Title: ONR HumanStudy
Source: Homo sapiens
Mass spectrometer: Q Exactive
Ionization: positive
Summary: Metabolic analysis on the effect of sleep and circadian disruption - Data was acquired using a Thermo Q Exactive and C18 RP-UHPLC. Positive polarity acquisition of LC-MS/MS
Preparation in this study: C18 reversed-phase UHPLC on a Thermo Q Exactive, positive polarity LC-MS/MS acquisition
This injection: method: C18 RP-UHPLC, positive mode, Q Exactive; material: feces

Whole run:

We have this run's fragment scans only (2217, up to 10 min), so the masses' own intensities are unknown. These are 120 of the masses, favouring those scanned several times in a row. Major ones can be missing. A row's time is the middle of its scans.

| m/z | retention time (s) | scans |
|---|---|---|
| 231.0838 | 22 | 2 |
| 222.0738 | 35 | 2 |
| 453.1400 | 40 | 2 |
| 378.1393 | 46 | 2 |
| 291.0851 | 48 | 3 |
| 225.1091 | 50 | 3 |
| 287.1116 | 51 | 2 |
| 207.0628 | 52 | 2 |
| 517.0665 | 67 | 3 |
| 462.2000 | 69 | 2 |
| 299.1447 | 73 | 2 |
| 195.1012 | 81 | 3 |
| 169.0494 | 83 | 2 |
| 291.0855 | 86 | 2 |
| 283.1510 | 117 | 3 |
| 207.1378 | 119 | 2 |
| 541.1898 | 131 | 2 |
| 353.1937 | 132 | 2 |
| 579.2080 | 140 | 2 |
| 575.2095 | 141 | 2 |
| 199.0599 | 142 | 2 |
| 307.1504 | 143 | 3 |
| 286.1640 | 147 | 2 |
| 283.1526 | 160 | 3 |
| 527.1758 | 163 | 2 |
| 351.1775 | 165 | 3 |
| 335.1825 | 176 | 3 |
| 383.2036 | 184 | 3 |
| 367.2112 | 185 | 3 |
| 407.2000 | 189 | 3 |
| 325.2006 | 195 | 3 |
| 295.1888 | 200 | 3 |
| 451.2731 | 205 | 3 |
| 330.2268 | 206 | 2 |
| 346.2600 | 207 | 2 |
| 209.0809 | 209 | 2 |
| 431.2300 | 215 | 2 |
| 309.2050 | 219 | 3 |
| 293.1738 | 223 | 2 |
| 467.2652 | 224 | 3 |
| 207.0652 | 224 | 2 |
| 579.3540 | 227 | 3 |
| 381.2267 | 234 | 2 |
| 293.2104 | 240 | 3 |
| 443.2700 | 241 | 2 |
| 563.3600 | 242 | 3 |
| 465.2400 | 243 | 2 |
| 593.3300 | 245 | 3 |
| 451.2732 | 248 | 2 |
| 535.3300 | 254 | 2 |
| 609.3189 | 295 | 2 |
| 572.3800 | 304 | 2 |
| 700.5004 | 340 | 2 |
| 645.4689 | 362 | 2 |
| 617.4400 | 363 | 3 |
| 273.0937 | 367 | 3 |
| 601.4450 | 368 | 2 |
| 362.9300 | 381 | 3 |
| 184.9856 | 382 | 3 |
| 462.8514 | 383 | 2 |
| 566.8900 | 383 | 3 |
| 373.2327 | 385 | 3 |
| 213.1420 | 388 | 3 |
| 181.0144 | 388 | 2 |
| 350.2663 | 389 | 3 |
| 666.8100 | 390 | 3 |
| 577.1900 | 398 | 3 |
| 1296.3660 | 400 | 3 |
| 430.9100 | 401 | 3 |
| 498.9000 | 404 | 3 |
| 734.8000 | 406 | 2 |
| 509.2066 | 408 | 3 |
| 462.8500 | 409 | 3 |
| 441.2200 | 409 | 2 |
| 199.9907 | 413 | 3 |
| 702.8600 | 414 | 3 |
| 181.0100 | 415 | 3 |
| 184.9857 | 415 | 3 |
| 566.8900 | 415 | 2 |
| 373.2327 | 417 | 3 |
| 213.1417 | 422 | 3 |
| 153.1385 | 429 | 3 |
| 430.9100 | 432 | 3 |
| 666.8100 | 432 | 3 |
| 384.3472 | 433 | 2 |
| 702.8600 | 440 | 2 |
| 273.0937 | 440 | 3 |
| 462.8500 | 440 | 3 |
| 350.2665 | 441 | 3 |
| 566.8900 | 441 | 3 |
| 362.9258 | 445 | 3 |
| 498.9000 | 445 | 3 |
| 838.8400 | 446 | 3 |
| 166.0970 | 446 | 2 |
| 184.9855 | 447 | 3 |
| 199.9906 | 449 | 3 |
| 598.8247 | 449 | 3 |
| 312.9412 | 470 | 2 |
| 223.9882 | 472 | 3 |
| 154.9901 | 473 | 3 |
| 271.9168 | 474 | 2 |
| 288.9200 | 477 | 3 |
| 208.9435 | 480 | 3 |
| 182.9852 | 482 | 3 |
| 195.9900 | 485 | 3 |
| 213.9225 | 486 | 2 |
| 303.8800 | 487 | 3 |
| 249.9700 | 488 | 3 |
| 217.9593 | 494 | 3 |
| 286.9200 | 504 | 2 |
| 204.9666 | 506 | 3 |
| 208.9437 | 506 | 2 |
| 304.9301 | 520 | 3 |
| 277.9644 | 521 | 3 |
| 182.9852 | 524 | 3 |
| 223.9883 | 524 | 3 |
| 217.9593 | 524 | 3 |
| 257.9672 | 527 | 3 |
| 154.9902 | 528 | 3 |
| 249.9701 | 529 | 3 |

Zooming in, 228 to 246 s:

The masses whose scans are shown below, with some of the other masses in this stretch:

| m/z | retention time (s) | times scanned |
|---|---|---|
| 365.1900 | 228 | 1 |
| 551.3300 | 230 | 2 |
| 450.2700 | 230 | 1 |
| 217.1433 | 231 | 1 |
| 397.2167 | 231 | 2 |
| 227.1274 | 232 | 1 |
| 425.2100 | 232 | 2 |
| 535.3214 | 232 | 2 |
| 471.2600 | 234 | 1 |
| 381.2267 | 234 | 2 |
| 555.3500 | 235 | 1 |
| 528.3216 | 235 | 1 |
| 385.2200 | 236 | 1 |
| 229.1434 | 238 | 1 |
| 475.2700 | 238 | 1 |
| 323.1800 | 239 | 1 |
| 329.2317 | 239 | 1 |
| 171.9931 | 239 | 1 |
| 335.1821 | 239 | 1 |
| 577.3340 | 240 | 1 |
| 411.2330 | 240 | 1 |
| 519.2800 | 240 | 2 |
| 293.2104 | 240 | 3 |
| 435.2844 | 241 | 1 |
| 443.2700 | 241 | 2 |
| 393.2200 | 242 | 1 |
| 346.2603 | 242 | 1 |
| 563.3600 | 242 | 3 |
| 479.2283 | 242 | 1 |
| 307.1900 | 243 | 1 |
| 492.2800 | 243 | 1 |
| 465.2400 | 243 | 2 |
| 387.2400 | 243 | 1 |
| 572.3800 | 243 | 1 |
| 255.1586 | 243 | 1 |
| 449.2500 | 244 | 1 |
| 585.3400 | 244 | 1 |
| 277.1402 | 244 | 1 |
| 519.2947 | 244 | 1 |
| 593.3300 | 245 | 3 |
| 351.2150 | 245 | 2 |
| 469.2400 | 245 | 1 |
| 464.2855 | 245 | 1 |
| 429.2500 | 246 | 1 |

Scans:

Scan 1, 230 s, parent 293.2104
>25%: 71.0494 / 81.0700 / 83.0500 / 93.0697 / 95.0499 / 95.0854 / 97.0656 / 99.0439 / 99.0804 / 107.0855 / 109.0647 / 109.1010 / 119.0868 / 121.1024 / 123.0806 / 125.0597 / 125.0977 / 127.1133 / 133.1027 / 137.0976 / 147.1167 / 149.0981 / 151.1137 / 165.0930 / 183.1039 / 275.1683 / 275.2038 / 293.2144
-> A weak lead: FA 18:4;O, C18H28O3, [M+H]+. This scan alone may not settle the call. Estimated probability 0.56.
Peak formulas, by exact mass: 71.0494 C4H7O+; 81.0700 C6H9+; 83.0500 C5H7O+; 93.0697 C7H9+; 95.0499 C6H7O+; 95.0854 C7H11+; 97.0656 C6H9O+; 99.0439 C5H7O2+; 99.0804 C6H11O+; 107.0855 C8H11+; 109.0647 C7H9O+; 109.1010 C8H13+; 119.0868 C9H11+; 121.1024 C9H13+; 125.0597 C7H9O2+; 147.1167 C11H15+; 293.2144 precursor

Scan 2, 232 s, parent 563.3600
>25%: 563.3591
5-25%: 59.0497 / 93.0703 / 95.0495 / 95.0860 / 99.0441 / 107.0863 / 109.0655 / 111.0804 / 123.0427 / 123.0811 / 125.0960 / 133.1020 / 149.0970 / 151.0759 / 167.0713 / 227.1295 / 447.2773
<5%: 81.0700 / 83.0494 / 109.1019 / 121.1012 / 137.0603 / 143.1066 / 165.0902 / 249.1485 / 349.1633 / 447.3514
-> Tentative formulas, best first: C32H51O8+ 0.14. By mass alone: 149.0970 C10H13O+, 133.1020 C10H13+, 121.1012 C9H13+, 109.1019 C8H13+, 107.0863 C8H11+, 95.0860 C7H11+, 93.0703 C7H9+, 81.0700 C6H9+, 59.0497 C3H7O+.

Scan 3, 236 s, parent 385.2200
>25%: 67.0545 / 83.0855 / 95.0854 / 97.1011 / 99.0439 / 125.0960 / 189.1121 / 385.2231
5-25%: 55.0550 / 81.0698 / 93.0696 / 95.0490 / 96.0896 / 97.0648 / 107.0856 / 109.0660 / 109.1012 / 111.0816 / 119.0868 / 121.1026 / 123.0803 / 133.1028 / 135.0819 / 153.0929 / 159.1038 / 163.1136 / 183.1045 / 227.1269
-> Ion formula C20H33O7+; adduct and structure open. This ion alone may not settle the call. Estimated probability 0.92.
Peak formulas, by exact mass: 55.0550 C4H7+; 67.0545 C5H7+; 81.0698 C6H9+; 83.0855 C6H11+; 93.0696 C7H9+; 95.0490 C6H7O+; 95.0854 C7H11+; 97.0648 C6H9O+; 97.1011 C7H13+; 99.0439 C5H7O2+; 107.0856 C8H11+; 109.0660 C7H9O+; 109.1012 C8H13+; 111.0816 C7H11O+; 119.0868 C9H11+; 189.1121 C9H17O4+; 227.1269 C12H19O4+; 385.2231 precursor

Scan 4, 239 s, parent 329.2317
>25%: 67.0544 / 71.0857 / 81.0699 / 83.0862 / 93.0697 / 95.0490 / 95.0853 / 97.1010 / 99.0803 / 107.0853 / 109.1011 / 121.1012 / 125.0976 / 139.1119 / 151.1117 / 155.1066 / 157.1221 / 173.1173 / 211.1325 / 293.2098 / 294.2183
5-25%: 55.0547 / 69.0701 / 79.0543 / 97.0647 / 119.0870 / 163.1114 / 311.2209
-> Likely formula C18H32O5 ([M+H]+, ion C18H33O5+). Estimated probability 0.83.
Peak formulas, by exact mass: 55.0547 C4H7+; 67.0544 C5H7+; 69.0701 C5H9+; 71.0857 C5H11+; 79.0543 C6H7+; 81.0699 C6H9+; 83.0862 C6H11+; 93.0697 C7H9+; 95.0490 C6H7O+; 95.0853 C7H11+; 97.0647 C6H9O+; 97.1010 C7H13+; 99.0803 C6H11O+; 107.0853 C8H11+; 109.1011 C8H13+; 121.1012 C9H13+; 139.1119 C9H15O+; 151.1117 C10H15O+; 155.1066 C9H15O2+; 157.1221 C9H17O2+; 163.1114 C11H15O+; 173.1173 C9H17O3+; 211.1325 C12H19O3+; 293.2098 C18H29O3+ (loss of 2 H2O); 311.2209 C18H31O4+ (loss of H2O)

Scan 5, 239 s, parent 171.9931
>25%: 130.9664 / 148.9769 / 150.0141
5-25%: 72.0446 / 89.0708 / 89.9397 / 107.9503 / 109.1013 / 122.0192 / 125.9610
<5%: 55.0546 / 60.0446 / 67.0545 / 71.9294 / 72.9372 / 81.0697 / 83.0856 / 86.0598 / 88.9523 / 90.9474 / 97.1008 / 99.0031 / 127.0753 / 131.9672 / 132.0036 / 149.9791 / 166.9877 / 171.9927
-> Likely inorganic or metal-containing ion. Estimated probability 0.80.

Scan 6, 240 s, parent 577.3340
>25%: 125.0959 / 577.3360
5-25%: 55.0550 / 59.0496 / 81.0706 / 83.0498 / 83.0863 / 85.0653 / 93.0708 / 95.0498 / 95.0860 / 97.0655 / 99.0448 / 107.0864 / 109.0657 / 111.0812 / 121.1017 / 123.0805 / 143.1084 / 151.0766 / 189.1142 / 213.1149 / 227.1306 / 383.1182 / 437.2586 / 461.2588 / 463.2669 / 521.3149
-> By mass alone: 121.1017 C9H13+, 109.0657 C7H9O+, 107.0864 C8H11+, 95.0860 C7H11+, 93.0708 C7H9+, 83.0863 C6H11+, 81.0706 C6H9+, 59.0496 C3H7O+, 55.0550 C4H7+.

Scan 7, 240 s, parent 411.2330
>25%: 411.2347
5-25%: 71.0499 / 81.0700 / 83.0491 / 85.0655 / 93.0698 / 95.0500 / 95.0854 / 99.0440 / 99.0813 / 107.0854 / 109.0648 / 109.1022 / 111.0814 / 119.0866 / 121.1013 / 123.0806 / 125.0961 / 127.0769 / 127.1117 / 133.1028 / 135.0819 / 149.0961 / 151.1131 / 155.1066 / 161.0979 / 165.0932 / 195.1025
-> Ion formula C22H35O7+; adduct and structure open. This scan alone may not settle the call. Estimated probability 0.95.
Peak formulas, by exact mass: 71.0499 C4H7O+; 81.0700 C6H9+; 83.0491 C5H7O+; 85.0655 C5H9O+; 93.0698 C7H9+; 95.0500 C6H7O+; 95.0854 C7H11+; 99.0440 C5H7O2+; 99.0813 C6H11O+; 107.0854 C8H11+; 109.0648 C7H9O+; 109.1022 C8H13+; 111.0814 C7H11O+; 119.0866 C9H11+; 121.1013 C9H13+; 127.1117 C8H15O+; 149.0961 C10H13O+; 155.1066 C9H15O2+; 195.1025 C11H15O3+; 411.2347 precursor

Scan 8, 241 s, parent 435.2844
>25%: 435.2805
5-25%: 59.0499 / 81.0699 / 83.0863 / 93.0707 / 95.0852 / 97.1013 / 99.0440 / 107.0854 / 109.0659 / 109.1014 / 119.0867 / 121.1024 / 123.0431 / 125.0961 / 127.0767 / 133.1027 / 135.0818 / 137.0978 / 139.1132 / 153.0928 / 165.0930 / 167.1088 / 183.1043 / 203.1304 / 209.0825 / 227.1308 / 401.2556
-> Tentative formulas, best first: C24H39N2O5+ 0.27. By mass alone: 127.0767 C7H11O2+, 121.1024 C9H13+, 109.1014 C8H13+, 109.0659 C7H9O+, 107.0854 C8H11+, 97.1013 C7H13+, 93.0707 C7H9+, 83.0863 C6H11+, 81.0699 C6H9+, 59.0499 C3H7O+.

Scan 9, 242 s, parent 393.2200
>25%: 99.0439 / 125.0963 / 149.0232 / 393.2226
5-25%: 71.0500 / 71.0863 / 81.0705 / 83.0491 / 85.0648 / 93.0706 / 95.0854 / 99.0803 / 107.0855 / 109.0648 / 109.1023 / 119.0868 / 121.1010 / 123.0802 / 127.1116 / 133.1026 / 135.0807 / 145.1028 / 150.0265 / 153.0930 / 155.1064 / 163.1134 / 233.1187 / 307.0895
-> By mass alone: 121.1010 C9H13+, 109.1023 C8H13+, 107.0855 C8H11+, 95.0854 C7H11+, 93.0706 C7H9+, 81.0705 C6H9+, 71.0863 C5H11+, 71.0500 C4H7O+.

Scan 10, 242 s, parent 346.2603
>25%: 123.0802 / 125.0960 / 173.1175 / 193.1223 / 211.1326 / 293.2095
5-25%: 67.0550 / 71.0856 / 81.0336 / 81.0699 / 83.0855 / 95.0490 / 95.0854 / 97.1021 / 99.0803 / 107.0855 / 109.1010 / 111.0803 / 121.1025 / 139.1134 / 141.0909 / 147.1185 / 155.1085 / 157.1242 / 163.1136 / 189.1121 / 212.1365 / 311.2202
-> Appears at about the same time as scan 4, and together they fit one molecule, C18H32O5, as [M+H]+ there and [M+NH4]+ here. The ion is then C18H36NO5+.
Peak formulas, by exact mass: 67.0550 C5H7+; 71.0856 C5H11+; 81.0336 C5H5O+; 81.0699 C6H9+; 83.0855 C6H11+; 95.0490 C6H7O+; 95.0854 C7H11+; 97.1021 C7H13+; 99.0803 C6H11O+; 107.0855 C8H11+; 109.1010 C8H13+; 111.0803 C7H11O+; 121.1025 C9H13+; 141.0909 C8H13O2+; 173.1175 C9H17O3+; 189.1121 C9H17O4+; 293.2095 C18H29O3+ (loss of 2 H2O + NH3); 311.2202 C18H31O4+ (loss of H2O + NH3)

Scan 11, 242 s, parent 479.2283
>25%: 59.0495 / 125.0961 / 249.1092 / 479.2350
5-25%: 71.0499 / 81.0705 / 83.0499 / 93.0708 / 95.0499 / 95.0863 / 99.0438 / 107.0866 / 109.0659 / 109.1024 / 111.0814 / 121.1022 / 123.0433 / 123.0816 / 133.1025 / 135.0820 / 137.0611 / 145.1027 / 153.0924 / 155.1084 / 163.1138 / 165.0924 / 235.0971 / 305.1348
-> By mass alone: 121.1022 C9H13+, 111.0814 C7H11O+, 109.1024 C8H13+, 109.0659 C7H9O+, 107.0866 C8H11+, 95.0863 C7H11+, 93.0708 C7H9+, 81.0705 C6H9+, 59.0495 C3H7O+.

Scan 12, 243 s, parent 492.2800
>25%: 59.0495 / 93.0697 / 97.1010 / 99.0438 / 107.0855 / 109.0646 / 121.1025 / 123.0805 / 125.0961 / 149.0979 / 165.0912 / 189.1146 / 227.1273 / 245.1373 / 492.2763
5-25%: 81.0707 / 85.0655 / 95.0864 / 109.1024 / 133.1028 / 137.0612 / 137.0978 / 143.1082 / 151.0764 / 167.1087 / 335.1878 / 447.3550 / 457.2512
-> By mass alone: 121.1025 C9H13+, 109.1024 C8H13+, 107.0855 C8H11+, 97.1010 C7H13+, 95.0864 C7H11+, 93.0697 C7H9+, 81.0707 C6H9+, 59.0495 C3H7O+.

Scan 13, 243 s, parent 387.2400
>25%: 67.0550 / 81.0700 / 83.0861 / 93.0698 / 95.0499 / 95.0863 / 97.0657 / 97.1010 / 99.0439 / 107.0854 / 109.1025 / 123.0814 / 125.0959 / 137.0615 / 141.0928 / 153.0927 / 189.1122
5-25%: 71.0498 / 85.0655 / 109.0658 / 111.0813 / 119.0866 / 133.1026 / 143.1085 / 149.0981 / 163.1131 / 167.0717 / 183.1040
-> Tentative composition C20H35O7+. This scan alone may not settle the call. Estimated probability 0.68.
Peak formulas, by exact mass: 67.0550 C5H7+; 71.0498 C4H7O+; 81.0700 C6H9+; 83.0861 C6H11+; 85.0655 C5H9O+; 93.0698 C7H9+; 95.0499 C6H7O+; 95.0863 C7H11+; 97.0657 C6H9O+; 97.1010 C7H13+; 99.0439 C5H7O2+; 107.0854 C8H11+; 109.0658 C7H9O+; 109.1025 C8H13+; 111.0813 C7H11O+; 119.0866 C9H11+; 167.0717 C9H11O3+; 189.1122 C9H17O4+

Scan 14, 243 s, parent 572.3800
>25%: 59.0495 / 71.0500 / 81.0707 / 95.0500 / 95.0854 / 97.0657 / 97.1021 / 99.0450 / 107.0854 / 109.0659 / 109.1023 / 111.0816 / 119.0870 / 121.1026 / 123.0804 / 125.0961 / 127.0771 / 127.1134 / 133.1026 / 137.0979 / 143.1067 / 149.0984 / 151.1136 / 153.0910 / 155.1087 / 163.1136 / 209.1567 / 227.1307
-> By mass alone: 111.0816 C7H11O+, 109.1023 C8H13+, 109.0659 C7H9O+, 107.0854 C8H11+, 99.0450 C5H7O2+, 97.1021 C7H13+, 97.0657 C6H9O+, 95.0854 C7H11+, 95.0500 C6H7O+, 81.0707 C6H9+, 71.0500 C4H7O+, 59.0495 C3H7O+.

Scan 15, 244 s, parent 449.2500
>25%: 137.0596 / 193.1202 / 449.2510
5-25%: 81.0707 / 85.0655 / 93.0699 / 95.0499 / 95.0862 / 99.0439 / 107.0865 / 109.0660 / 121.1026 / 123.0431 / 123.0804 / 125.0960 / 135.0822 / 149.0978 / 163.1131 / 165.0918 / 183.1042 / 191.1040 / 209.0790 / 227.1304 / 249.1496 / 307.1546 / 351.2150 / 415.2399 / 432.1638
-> Likely formula C23H38O7 ([M+Na]+, ion C23H38NaO7+). This scan alone may not settle the call. Estimated probability 0.72.
Peak formulas, by exact mass: 81.0707 C6H9+; 85.0655 C5H9O+; 93.0699 C7H9+; 95.0499 C6H7O+; 95.0862 C7H11+; 99.0439 C5H7O2+; 107.0865 C8H11+; 109.0660 C7H9O+; 123.0431 C7H7O2+; 137.0596 C8H9O2+; 165.0918 C10H13O2+; 191.1040 C10H16NaO2+; 193.1202 C10H18NaO2+; 249.1496 C15H21O3+; 307.1546 C17H23O5+; 449.2510 precursor

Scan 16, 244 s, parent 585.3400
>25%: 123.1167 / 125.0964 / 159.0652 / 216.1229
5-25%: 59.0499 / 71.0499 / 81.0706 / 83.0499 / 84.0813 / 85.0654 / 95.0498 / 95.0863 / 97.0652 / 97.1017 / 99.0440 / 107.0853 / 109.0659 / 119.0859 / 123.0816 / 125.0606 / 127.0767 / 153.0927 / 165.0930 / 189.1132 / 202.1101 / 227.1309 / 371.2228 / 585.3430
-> By mass alone: 127.0767 C7H11O2+, 125.0606 C7H9O2+, 123.1167 C9H15+, 119.0859 C9H11+, 109.0659 C7H9O+, 107.0853 C8H11+, 97.1017 C7H13+, 95.0863 C7H11+, 84.0813 C5H10N+, 81.0706 C6H9+, 59.0499 C3H7O+.

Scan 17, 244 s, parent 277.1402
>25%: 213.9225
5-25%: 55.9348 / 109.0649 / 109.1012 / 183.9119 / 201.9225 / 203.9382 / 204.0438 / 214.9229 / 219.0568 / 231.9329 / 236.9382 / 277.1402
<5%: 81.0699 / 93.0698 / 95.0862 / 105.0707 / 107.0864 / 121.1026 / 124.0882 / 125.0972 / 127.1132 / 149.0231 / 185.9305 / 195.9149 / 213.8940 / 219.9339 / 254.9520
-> Tentative composition C16H21O4+. The call may need more than this one scan. Much of the strong signal is not assigned to this ion.

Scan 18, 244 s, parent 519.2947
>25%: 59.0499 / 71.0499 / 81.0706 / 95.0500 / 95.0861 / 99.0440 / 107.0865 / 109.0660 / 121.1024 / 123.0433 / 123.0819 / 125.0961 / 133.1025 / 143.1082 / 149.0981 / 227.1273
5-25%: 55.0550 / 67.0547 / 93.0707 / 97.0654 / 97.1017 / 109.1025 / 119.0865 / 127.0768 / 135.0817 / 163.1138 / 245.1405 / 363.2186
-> By mass alone: 121.1024 C9H13+, 119.0865 C9H11+, 109.1025 C8H13+, 109.0660 C7H9O+, 107.0865 C8H11+, 97.1017 C7H13+, 95.0861 C7H11+, 95.0500 C6H7O+, 93.0707 C7H9+, 81.0706 C6H9+, 67.0547 C5H7+, 59.0499 C3H7O+, 55.0550 C4H7+.

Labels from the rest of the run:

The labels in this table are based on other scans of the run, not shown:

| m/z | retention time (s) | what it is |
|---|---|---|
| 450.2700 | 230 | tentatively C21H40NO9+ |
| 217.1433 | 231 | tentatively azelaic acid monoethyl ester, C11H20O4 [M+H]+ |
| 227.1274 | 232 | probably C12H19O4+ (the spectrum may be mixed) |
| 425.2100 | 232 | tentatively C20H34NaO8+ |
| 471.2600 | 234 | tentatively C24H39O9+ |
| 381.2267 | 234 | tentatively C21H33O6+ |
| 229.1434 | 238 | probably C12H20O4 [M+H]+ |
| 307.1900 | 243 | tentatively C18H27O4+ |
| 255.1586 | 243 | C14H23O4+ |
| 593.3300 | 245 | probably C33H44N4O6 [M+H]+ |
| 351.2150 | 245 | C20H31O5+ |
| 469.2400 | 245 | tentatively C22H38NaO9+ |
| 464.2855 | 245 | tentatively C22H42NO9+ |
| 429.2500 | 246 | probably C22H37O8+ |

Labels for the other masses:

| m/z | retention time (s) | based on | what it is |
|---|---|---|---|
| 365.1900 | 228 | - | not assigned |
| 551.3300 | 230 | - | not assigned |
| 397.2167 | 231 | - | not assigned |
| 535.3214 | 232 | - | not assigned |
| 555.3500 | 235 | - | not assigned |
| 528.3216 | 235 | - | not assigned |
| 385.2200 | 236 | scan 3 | probably C20H33O7+ |
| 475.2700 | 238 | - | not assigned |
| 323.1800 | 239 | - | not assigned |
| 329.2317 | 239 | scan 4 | probably C18H32O5 [M+H]+ |
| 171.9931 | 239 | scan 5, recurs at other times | probably an inorganic or metal-containing ion (perhaps background, or a peak's tail) |
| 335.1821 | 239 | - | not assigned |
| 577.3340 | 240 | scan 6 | not assigned |
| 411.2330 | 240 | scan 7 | probably C22H35O7+ |
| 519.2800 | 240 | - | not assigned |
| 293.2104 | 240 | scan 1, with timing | tentatively FA 18:4;O, C18H28O3 [M+H]+, though it may just be [M+H-2H2O]+ of the molecule that gives 329.2317 (C18H32O5) |
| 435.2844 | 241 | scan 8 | not assigned |
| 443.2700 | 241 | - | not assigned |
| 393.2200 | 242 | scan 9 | not assigned |
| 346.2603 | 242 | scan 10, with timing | probably [M+NH4]+ of the molecule that gives 329.2317 (C18H32O5) |
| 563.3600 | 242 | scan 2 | not assigned |
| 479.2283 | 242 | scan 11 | not assigned |
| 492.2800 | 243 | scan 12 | not assigned |
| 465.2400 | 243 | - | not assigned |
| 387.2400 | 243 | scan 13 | tentatively C20H35O7+ |
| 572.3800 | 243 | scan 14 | not assigned |
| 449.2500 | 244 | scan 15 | probably C23H38O7 [M+Na]+ |
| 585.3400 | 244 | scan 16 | not assigned |
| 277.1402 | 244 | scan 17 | tentatively C16H21O4+ (the spectrum may be mixed) |
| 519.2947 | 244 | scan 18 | not assigned |

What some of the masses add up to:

- At 239 s, 2 masses probably come from one molecule, C18H32O5: 329.2317 [M+H]+ and 346.2603 [M+NH4]+.